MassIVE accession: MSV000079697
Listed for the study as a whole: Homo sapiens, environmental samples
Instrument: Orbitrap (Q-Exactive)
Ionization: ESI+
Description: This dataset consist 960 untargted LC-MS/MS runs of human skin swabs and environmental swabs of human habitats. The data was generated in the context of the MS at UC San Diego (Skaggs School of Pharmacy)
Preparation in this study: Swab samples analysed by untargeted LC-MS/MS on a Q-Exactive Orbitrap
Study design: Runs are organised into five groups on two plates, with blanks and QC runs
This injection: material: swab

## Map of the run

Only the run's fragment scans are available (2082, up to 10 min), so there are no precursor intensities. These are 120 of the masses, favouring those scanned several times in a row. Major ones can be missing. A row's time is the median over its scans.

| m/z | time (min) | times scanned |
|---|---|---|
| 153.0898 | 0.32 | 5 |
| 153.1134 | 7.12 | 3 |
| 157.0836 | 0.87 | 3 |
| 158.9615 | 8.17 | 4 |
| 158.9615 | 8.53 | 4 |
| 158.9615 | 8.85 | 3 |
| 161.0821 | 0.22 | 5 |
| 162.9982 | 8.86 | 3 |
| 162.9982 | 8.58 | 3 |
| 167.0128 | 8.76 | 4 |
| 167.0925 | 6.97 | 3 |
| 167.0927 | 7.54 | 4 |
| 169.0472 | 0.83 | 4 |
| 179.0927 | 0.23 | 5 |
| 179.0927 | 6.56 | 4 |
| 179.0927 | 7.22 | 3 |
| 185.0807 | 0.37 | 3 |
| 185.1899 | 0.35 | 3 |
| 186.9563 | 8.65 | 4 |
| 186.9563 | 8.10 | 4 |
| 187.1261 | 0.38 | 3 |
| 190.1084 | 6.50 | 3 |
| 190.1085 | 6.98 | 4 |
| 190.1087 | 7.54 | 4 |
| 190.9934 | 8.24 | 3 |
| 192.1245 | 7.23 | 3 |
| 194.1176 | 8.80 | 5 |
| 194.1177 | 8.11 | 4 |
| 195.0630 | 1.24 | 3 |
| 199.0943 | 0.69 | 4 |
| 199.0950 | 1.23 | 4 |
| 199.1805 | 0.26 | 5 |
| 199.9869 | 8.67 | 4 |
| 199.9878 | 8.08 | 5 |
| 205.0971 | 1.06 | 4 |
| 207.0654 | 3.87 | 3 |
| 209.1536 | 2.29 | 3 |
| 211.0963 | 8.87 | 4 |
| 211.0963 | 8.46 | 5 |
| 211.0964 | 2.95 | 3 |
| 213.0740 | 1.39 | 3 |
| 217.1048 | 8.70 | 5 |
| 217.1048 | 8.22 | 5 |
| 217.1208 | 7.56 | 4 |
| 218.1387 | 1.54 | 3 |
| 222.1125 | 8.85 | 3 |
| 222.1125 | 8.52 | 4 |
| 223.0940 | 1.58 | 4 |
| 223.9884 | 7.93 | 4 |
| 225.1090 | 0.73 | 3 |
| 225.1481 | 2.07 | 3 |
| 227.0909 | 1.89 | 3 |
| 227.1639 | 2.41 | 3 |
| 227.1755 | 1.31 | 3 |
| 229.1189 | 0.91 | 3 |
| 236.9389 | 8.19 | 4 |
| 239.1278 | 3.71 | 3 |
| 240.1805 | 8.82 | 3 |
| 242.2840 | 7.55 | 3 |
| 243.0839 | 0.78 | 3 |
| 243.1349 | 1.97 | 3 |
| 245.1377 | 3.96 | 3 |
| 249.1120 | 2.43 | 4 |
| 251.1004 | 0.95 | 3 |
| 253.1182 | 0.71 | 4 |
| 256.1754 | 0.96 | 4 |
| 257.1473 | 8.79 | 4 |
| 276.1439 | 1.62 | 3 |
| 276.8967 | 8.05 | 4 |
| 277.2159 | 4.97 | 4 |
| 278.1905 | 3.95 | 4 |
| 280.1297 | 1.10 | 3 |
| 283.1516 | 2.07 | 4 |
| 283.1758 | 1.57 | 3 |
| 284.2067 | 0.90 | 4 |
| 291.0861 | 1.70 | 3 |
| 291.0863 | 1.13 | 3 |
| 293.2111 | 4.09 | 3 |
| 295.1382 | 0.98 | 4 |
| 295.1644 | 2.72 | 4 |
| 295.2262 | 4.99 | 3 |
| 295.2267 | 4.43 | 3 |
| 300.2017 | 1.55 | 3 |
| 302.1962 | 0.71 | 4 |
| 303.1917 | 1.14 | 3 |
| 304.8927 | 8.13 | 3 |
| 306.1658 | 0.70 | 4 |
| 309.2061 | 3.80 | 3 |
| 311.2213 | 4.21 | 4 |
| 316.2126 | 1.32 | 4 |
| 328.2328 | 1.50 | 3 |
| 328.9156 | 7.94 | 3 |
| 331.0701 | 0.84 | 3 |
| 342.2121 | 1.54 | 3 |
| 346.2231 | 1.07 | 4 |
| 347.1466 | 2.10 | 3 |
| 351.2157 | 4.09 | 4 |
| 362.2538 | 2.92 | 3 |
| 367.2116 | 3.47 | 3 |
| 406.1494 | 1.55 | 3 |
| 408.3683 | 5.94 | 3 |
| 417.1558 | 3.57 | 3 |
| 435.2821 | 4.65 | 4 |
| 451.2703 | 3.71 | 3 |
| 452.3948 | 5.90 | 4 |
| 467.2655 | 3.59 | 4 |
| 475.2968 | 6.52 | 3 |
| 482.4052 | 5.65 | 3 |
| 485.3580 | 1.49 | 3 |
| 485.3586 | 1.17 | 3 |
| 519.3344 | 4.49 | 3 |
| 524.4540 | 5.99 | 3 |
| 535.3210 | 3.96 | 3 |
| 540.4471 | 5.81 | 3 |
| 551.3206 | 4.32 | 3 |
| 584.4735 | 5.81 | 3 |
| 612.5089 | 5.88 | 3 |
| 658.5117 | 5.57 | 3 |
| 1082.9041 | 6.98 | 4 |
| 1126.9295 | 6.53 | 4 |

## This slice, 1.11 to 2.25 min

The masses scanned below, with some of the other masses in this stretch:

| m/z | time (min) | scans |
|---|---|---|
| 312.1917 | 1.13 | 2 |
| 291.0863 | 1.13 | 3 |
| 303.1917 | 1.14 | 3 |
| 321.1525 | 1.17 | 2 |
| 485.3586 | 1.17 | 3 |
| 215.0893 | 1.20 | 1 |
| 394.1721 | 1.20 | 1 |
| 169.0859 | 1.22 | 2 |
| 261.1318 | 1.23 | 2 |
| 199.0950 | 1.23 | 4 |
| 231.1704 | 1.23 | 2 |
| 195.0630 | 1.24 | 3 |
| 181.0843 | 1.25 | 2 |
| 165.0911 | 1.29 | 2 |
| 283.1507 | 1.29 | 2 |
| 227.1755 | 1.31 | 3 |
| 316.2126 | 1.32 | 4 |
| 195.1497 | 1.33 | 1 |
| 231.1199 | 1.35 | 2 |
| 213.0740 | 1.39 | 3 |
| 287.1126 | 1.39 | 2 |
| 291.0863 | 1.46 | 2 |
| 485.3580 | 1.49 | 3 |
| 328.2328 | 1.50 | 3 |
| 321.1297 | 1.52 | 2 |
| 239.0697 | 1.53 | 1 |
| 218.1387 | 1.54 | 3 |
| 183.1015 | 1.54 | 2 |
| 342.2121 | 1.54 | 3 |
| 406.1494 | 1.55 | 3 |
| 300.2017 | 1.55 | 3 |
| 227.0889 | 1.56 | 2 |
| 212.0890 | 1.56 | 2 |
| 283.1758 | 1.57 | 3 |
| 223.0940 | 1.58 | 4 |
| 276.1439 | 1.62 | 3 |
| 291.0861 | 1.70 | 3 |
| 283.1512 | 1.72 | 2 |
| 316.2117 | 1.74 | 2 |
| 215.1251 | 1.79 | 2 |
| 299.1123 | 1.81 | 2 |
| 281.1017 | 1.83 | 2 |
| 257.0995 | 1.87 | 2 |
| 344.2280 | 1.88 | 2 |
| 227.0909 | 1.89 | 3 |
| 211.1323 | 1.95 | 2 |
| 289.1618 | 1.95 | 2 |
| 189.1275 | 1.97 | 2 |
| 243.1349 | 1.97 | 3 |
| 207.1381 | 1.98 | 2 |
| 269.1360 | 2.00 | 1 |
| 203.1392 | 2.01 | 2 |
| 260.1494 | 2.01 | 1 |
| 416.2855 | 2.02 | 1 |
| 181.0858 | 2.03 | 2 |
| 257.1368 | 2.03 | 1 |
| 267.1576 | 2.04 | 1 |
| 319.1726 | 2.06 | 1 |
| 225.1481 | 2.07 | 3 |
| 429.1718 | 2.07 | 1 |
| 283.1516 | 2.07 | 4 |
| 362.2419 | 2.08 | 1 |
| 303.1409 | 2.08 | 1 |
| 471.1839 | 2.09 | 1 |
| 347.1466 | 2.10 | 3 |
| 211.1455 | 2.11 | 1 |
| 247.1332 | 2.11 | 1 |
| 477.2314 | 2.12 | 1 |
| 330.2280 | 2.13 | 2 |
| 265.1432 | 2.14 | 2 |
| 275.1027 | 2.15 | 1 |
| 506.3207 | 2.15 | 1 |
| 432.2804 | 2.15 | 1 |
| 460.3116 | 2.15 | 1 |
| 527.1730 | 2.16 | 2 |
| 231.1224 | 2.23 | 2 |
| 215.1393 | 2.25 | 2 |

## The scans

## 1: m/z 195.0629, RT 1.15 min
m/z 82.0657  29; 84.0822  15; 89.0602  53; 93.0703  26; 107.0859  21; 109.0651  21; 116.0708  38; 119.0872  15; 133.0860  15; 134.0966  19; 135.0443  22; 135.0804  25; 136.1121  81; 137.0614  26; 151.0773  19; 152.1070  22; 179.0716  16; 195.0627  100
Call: Fragments with one fitting formula: 116.0708 C5H10NO2+, 109.0651 C7H9O+, 93.0703 C7H9+, 89.0602 C4H9O2+. Formula: undetermined. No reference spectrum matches.

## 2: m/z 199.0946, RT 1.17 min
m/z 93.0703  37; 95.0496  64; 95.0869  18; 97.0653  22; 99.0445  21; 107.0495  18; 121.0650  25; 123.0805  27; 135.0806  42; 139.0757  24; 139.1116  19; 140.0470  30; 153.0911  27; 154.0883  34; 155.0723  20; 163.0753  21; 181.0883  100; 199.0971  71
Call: Fragments with one fitting formula: 139.1116 C9H15O+, 135.0806 C9H11O+, 123.0805 C8H11O+. Formula: undetermined. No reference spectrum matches.

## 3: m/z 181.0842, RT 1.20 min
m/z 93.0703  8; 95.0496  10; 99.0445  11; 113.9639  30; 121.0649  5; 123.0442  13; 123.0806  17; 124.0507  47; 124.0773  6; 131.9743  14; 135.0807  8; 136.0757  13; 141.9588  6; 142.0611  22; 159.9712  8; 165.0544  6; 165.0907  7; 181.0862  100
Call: Ion C10H13O3+, likely [M+H]+ of C10H12O3; structure open.

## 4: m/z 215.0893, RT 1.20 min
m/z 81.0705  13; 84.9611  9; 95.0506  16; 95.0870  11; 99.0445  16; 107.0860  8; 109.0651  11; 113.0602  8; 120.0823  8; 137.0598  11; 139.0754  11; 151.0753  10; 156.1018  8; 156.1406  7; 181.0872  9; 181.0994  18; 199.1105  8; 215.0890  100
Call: Formula: undetermined. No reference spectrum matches.

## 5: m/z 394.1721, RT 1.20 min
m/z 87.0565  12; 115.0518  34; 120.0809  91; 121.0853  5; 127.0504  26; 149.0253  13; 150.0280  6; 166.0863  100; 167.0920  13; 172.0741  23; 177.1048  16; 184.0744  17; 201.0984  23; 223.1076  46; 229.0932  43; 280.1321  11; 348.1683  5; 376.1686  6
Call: Ion C17H24N5O6+, likely [M+H]+ of C17H23N5O6; structure open.
Possible structures for C17H23N5O6 [M+H]+ (probability): 0.22 NCC(=O)NCC(=O)NCC(=O)NCC(=O)NC(Cc1ccccc1)C(=O)O (in silico); 0.78 other
Fragment ions: 120.0809 C8H10N+; 127.0504 C5H7N2O2+; 166.0863 C9H12NO2+; 201.0984 C7H13N4O3+; 223.1076 C11H15N2O3+; 229.0932 C8H13N4O4+; 280.1321 C16H16N4O+•; 348.1683 C16H22N5O4+

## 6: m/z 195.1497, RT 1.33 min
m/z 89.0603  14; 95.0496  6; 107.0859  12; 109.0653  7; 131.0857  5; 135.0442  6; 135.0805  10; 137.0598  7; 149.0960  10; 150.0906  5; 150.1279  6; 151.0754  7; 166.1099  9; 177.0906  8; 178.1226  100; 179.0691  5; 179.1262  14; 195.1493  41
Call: The ion is C11H19N2O+.
Fragment ions: 95.0496 C6H7O+; 107.0859 C8H11+; 109.0653 C7H9O+; 131.0857 C10H11+; 135.0805 C9H11O+; 149.0960 C10H13O+; 150.0906 C9H12NO+; 150.1279 C10H16N+; 178.1226 C11H16NO+; 195.1493 C11H19N2O+ precursor

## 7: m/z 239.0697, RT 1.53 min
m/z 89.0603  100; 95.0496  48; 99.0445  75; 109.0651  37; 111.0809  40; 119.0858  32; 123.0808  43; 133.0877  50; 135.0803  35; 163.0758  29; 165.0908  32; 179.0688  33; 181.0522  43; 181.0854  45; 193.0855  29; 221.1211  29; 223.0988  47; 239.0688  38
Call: Fragments with one fitting formula: 119.0858 C9H11+, 111.0809 C7H11O+, 109.0651 C7H9O+, 99.0445 C5H7O2+, 95.0496 C6H7O+, 89.0603 C4H9O2+. Formula: undetermined. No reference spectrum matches.

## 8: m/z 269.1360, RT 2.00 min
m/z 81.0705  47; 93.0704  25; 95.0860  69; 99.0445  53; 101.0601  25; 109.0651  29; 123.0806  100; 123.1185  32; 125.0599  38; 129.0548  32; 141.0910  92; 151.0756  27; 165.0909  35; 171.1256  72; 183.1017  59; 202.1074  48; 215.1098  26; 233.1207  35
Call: Fragments with one fitting formula: 141.0910 C8H13O2+, 129.0548 C6H9O3+, 101.0601 C5H9O2+, 99.0445 C5H7O2+, 95.0860 C7H11+, 93.0704 C7H9+, 81.0705 C6H9+. Formula: undetermined. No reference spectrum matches.

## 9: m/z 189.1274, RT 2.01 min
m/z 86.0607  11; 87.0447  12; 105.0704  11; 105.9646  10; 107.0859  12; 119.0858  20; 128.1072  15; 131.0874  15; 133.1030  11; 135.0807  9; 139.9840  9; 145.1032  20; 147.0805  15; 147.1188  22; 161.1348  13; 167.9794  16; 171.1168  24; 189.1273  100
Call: The ion is C13H17O+.

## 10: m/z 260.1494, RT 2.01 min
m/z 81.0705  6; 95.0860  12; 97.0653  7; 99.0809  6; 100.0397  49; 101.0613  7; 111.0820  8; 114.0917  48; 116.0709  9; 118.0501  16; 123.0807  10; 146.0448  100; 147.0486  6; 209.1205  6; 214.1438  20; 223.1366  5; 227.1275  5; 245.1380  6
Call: Ion C12H22NO5+, likely [M+H]+ of C12H21NO5; structure open. Likely class: Carboxylic acids and derivatives.
Fragment ions: 81.0705 C6H9+; 95.0860 C7H11+; 97.0653 C6H9O+; 99.0809 C6H11O+; 100.0397 C4H6NO2+; 114.0917 C6H12NO+; 116.0709 C5H10NO2+; 118.0501 C4H8NO3+; 123.0807 C8H11O+; 146.0448 C5H8NO4+; 214.1438 C11H20NO3+

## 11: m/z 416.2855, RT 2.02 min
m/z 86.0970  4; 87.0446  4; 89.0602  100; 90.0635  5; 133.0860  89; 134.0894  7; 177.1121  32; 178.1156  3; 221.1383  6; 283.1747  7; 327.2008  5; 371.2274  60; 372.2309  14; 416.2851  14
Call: Ion C18H42NO9+, likely [M+NH4]+ of C18H38O9; structure open. Likely class: Organooxygen compounds.
Possible structures for C18H38O9 [M+NH4]+ (probability): 0.41 3,6,9,12,15,18,21,24-octaoxahexacosan-1-ol, CCOCCOCCOCCOCCOCCOCCOCCOCCO; 0.59 other
Fragment ions: 89.0602 C4H9O2+; 133.0860 C6H13O3+; 177.1121 C8H17O4+; 221.1383 C10H21O5+; 283.1747 C12H27O7+; 327.2008 C14H31O8+; 371.2274 C16H35O9+; 416.2851 C18H42NO9+ precursor

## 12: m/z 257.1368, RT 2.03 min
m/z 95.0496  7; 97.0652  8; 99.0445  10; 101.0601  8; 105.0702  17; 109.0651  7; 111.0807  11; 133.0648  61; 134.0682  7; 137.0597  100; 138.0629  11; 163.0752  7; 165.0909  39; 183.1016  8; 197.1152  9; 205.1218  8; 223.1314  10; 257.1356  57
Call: Fragments with one fitting formula: 111.0807 C7H11O+, 109.0651 C7H9O+, 105.0702 C8H9+, 101.0601 C5H9O2+. Formula: undetermined. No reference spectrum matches.

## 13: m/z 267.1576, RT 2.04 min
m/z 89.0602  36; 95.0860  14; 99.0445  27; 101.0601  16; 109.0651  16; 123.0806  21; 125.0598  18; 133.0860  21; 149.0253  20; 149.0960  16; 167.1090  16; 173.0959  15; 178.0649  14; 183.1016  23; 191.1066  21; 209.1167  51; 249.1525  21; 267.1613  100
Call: Fragments with one fitting formula: 149.0960 C10H13O+, 133.0860 C6H13O3+, 125.0598 C7H9O2+, 123.0806 C8H11O+, 109.0651 C7H9O+, 101.0601 C5H9O2+, 99.0445 C5H7O2+, 95.0860 C7H11+, 89.0602 C4H9O2+. Formula: undetermined. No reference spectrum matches.

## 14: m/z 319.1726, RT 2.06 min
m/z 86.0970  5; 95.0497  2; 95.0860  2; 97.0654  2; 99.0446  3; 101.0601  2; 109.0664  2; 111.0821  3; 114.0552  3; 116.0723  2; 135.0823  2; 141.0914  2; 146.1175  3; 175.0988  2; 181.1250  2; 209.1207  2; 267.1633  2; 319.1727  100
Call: Fragments with one fitting formula: 146.1175 C7H16NO2+, 141.0914 C8H13O2+, 114.0552 C5H8NO2+, 101.0601 C5H9O2+, 99.0446 C5H7O2+, 97.0654 C6H9O+, 95.0860 C7H11+, 95.0497 C6H7O+, 86.0970 C5H12N+. Formula: undetermined. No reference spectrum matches.

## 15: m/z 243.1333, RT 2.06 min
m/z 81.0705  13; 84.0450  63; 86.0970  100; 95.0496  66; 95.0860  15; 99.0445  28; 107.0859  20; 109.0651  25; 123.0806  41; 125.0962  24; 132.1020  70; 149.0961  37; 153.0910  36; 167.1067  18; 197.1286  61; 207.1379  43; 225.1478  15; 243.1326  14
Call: Best ion formula, uncertain: C11H19N2O4+. A better scan would help confirm this.
Fragment ions: 81.0705 C6H9+; 84.0450 C4H6NO+; 86.0970 C5H12N+; 95.0496 C6H7O+; 95.0860 C7H11+; 99.0445 C5H7O2+; 107.0859 C8H11+; 109.0651 C7H9O+; 123.0806 C8H11O+; 125.0962 C8H13O+; 132.1020 C6H14NO2+; 149.0961 C10H13O+; 153.0910 C9H13O2+; 167.1067 C10H15O2+; 197.1286 C10H17N2O2+; 243.1326 C11H19N2O4+ precursor

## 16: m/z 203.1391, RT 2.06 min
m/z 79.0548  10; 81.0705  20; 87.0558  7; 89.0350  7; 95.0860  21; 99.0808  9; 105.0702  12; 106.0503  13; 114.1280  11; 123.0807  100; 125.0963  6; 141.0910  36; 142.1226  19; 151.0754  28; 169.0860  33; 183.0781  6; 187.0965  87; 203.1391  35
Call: The ion is C9H19N2O3+. A better scan would help confirm this.
Fragment ions: 79.0548 C6H7+; 81.0705 C6H9+; 87.0558 C3H7N2O+; 89.0350 C2H5N2O2+; 95.0860 C7H11+; 99.0808 C6H11O+; 105.0702 C8H9+; 106.0503 C3H8NO3+; 114.1280 C7H16N+; 123.0807 C8H11O+; 125.0963 C8H13O+; 141.0910 C8H13O2+; 142.1226 C8H16NO+; 203.1391 C9H19N2O3+ precursor

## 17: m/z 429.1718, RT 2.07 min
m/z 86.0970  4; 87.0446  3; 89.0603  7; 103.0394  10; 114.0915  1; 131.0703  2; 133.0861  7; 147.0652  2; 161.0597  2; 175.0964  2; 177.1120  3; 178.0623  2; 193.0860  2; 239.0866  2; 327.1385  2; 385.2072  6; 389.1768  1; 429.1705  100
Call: Fragments with one fitting formula: 133.0861 C6H13O3+, 131.0703 C6H11O3+, 114.0915 C6H12NO+, 103.0394 C4H7O3+, 89.0603 C4H9O2+, 87.0446 C4H7O2+, 86.0970 C5H12N+. Formula candidates: C15H29N2O12+ 0.39. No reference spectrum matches.

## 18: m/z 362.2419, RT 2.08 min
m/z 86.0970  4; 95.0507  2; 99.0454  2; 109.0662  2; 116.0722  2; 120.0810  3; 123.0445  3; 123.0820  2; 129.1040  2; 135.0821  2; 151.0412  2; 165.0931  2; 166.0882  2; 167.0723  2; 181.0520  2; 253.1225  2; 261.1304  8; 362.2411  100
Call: Best ion formula, uncertain: C18H33N3NaO3+. This ion alone may not settle the call.

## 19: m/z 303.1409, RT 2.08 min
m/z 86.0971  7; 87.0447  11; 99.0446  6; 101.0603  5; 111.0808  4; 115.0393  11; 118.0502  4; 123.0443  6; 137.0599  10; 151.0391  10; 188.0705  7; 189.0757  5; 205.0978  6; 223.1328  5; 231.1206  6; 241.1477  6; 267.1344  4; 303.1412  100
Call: Fragments with one fitting formula: 123.0443 C7H7O2+, 111.0808 C7H11O+, 101.0603 C5H9O2+, 99.0446 C5H7O2+, 87.0447 C4H7O2+, 86.0971 C5H12N+. Formula: undetermined. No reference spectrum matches.

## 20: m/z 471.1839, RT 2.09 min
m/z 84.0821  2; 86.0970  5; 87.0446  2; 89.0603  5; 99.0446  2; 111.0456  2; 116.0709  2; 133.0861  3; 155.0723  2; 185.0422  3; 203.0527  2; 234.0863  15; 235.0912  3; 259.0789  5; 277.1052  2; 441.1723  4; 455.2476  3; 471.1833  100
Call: Fragments with one fitting formula: 133.0861 C6H13O3+, 116.0709 C5H10NO2+, 99.0446 C5H7O2+, 89.0603 C4H9O2+, 87.0446 C4H7O2+, 86.0970 C5H12N+. Formula: undetermined. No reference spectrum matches.

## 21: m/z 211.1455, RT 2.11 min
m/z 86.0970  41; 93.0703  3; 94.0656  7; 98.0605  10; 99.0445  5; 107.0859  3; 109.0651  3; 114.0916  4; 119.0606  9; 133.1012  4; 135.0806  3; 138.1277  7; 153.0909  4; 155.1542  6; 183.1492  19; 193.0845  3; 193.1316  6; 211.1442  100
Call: Fragments with one fitting formula: 155.1542 C9H19N2+, 138.1277 C9H16N+, 135.0806 C9H11O+, 133.1012 C10H13+, 114.0916 C6H12NO+, 109.0651 C7H9O+, 107.0859 C8H11+, 99.0445 C5H7O2+, 98.0605 C5H8NO+, 94.0656 C6H8N+, 93.0703 C7H9+, 86.0970 C5H12N+. Formula: undetermined. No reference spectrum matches.

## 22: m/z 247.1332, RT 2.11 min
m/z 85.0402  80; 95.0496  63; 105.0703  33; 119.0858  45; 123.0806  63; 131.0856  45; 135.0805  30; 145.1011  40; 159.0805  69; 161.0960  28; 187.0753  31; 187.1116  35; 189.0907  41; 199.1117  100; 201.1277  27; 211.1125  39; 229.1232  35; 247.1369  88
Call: Mass differences fit H2O to 229.1232, 2 H2O to 211.1125, CH2O2 to 201.1277, C2H4O2 to 187.1116. Fragments with one fitting formula: 161.0960 C11H13O+, 145.1011 C11H13+, 135.0805 C9H11O+, 131.0856 C10H11+, 123.0806 C8H11O+, 119.0858 C9H11+, 105.0703 C8H9+, 95.0496 C6H7O+, 85.0402 C3H5N2O+. Formula: undetermined. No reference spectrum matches.

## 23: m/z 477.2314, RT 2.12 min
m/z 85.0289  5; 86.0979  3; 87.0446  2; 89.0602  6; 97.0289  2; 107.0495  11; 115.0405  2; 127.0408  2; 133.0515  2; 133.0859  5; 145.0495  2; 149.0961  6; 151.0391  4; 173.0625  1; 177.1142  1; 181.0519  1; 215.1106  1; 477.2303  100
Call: Fragments with one fitting formula: 149.0961 C10H13O+, 133.0859 C6H13O3+, 133.0515 C6H5N4+, 107.0495 C7H7O+, 97.0289 C5H5O2+, 89.0602 C4H9O2+, 87.0446 C4H7O2+, 85.0289 C4H5O2+. Formula: undetermined. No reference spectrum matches.

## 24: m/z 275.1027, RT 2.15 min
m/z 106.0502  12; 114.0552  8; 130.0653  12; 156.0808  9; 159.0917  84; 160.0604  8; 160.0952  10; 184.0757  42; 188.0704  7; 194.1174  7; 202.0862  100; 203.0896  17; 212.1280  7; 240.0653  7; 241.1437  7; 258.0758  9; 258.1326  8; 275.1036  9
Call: Formula only (level 4): C14H14N2O4, [M+H]+.
Fragment ions: 106.0502 C3H8NO3+; 114.0552 C5H8NO2+; 130.0653 C9H8N+; 156.0808 C11H10N+; 159.0917 C10H11N2+; 160.0604 C6H10NO4+; 184.0757 C12H10NO+; 188.0704 C11H10NO2+; 202.0862 C12H12NO2+; 240.0653 C14H10NO3+; 258.0758 C14H12NO4+; 275.1036 C14H15N2O4+ precursor

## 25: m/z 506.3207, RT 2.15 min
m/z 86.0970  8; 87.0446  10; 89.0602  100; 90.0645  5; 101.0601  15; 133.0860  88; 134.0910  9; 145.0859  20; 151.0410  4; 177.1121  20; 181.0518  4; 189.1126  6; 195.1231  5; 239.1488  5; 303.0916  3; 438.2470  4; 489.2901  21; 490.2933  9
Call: Fragments with one fitting formula: 145.0859 C7H13O3+, 133.0860 C6H13O3+, 101.0601 C5H9O2+, 89.0602 C4H9O2+, 87.0446 C4H7O2+, 86.0970 C5H12N+. Formula: undetermined. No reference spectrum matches.

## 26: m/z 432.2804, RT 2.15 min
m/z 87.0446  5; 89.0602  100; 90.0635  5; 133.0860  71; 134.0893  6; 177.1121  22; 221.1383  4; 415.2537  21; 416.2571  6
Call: Likely Nonaethylene glycol, OCCOCCOCCOCCOCCOCCOCCOCCOCCO (C18H38O10, [M+NH4]+). Likely class: Organooxygen compounds.
Possible structures for C18H38O10 [M+NH4]+ (probability): 0.88 Nonaethylene glycol, OCCOCCOCCOCCOCCOCCOCCOCCOCCO; 0.12 other
Fragment ions: 87.0446 C4H7O2+; 89.0602 C4H9O2+ (piece *CCOCCO); 133.0860 C6H13O3+ (piece *CCOCCOCCO); 177.1121 C8H17O4+ (piece *CCOCCOCCOCCO); 221.1383 C10H21O5+ (piece *CCOCCOCCOCCOCCO); 415.2537 C18H39O10+

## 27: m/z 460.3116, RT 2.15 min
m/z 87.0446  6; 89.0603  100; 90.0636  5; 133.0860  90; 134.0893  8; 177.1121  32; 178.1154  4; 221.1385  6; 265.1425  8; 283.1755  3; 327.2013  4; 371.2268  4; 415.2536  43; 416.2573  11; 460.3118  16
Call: [M+NH4]+ of C20H42O10; best candidate, uncertain: PEG-10EO, CCOCCOCCOCCOCCOCCOCCOCCOCCOCCO. Likely class: Organooxygen compounds.
Possible structures for C20H42O10 [M+NH4]+ (probability): 0.55 PEG-10EO, CCOCCOCCOCCOCCOCCOCCOCCOCCOCCO; 0.45 other
Fragment ions: 87.0446 C4H7O2+; 89.0603 C4H9O2+; 133.0860 C6H13O3+; 177.1121 C8H17O4+; 221.1385 C10H21O5+; 415.2536 C18H39O10+; 460.3118 C20H46NO10+ precursor

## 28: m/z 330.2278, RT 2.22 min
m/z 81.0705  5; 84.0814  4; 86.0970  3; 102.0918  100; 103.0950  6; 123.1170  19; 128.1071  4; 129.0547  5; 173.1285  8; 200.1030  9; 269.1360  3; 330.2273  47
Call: Ion C17H32NO5+, likely [M+H]+ of C17H31NO5; structure open.
Possible structures for C17H31NO5 [M+H]+ (probability): 0.20 CCOC(=O)CCC(=O)OC1CC(C)(C)N(CCO)C(C)(C)C1 (in silico); 0.03 CCOC(=O)CCC(=O)OC(C)N1C(C)(C)CC(O)CC1(C)C; 0.77 other
Fragment ions: 81.0705 C6H9+; 84.0814 C5H10N+; 102.0918 C5H12NO+; 123.1170 C9H15+; 128.1071 C7H14NO+; 129.0547 C6H9O3+; 330.2273 C17H32NO5+ precursor

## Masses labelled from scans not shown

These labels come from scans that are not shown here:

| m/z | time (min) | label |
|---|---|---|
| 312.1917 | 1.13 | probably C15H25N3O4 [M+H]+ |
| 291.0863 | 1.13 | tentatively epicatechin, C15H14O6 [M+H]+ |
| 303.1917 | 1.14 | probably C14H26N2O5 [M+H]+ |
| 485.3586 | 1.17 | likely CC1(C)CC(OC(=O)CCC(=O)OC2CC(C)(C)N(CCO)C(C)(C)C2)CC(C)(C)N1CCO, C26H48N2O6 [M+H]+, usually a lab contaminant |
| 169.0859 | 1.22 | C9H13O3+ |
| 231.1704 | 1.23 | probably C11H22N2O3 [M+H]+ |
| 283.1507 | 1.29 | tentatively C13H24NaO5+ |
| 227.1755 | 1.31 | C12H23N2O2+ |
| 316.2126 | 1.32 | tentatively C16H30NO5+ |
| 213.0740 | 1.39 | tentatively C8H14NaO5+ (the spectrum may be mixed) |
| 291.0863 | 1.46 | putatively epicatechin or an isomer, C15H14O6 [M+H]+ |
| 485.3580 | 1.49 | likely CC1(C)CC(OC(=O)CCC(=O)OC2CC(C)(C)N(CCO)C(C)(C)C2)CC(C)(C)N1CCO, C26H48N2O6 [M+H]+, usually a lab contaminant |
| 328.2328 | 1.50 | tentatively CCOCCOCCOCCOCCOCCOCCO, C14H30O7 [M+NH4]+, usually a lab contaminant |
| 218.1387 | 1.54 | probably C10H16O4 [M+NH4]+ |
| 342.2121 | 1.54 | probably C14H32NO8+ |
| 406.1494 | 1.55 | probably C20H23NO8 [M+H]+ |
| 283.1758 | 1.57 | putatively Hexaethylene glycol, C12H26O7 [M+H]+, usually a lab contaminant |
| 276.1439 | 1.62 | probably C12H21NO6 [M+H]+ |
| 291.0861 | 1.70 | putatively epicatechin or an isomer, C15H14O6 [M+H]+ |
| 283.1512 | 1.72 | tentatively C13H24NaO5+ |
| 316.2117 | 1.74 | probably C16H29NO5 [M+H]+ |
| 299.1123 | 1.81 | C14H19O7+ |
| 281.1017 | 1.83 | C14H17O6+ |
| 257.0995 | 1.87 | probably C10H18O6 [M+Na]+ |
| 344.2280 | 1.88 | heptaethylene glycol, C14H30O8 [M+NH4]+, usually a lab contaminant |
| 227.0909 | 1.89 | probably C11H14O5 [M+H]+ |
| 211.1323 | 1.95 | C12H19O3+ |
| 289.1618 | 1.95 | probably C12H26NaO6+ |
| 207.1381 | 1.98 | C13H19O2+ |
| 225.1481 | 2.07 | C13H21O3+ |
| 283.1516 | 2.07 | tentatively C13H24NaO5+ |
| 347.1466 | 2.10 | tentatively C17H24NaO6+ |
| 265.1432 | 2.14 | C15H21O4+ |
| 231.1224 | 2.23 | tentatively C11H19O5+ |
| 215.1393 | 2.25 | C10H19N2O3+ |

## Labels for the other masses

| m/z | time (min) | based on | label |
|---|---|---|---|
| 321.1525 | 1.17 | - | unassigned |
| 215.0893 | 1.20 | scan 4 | unassigned |
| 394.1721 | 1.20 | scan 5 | probably C17H23N5O6 [M+H]+ |
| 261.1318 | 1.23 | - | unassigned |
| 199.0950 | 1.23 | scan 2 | unassigned |
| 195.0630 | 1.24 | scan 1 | unassigned |
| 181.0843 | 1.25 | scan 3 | probably C10H12O3 [M+H]+ |
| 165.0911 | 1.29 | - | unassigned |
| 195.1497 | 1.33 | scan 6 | C11H19N2O+ |
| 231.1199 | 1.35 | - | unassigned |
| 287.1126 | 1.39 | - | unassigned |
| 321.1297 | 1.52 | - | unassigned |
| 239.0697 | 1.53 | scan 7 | unassigned |
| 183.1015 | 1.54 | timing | probably [M+H-H2O]+ of the molecule that gives 218.1387 (C10H16O4) |
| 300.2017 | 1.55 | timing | probably [M+NH4]+ of the molecule that gives 283.1758 (putatively Hexaethylene glycol), usually a lab contaminant |
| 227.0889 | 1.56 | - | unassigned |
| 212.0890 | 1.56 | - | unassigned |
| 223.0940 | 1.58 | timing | probably [M+Na]+ of the molecule that gives 218.1387 (C10H16O4) |
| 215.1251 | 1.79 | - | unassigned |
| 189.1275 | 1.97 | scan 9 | probably C13H17O+ |
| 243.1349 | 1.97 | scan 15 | tentatively C11H19N2O4+ |
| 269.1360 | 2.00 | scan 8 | unassigned |
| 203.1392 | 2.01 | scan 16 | probably C9H19N2O3+ |
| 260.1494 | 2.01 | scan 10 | probably C12H21NO5 [M+H]+ |
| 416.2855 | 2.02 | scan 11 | probably C18H38O9 [M+NH4]+, in a PEG-type series, so probably a contaminant |
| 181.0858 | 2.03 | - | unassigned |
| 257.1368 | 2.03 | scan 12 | unassigned |
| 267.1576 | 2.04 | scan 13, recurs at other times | unassigned (perhaps background, or a peak's tail) |
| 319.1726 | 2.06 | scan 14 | unassigned |
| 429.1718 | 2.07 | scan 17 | unassigned |
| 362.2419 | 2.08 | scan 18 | tentatively C18H33N3NaO3+ |
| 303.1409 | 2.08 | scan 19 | unassigned |
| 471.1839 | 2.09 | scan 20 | unassigned |
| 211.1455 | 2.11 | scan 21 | unassigned |
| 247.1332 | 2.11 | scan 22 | unassigned |
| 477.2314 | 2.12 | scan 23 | unassigned |
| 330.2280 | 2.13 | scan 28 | probably C17H31NO5 [M+H]+ |
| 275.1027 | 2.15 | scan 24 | probably C14H14N2O4 [M+H]+ |
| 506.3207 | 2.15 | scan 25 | unassigned |
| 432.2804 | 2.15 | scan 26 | likely Nonaethylene glycol, C18H38O10 [M+NH4]+, usually a lab contaminant |
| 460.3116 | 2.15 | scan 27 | tentatively PEG-10EO, C20H42O10 [M+NH4]+, usually a lab contaminant |
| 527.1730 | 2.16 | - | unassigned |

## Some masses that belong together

- At 1.54 min, 3 masses probably come from one molecule, C10H16O4: 218.1387 [M+NH4]+, 223.0940 [M+Na]+ and 183.1015 [M+H-H2O]+.
- At 1.57 min, 2 masses probably come from one molecule, putatively Hexaethylene glycol (C12H26O7), usually a lab contaminant: 283.1758 [M+H]+ and 300.2017 [M+NH4]+.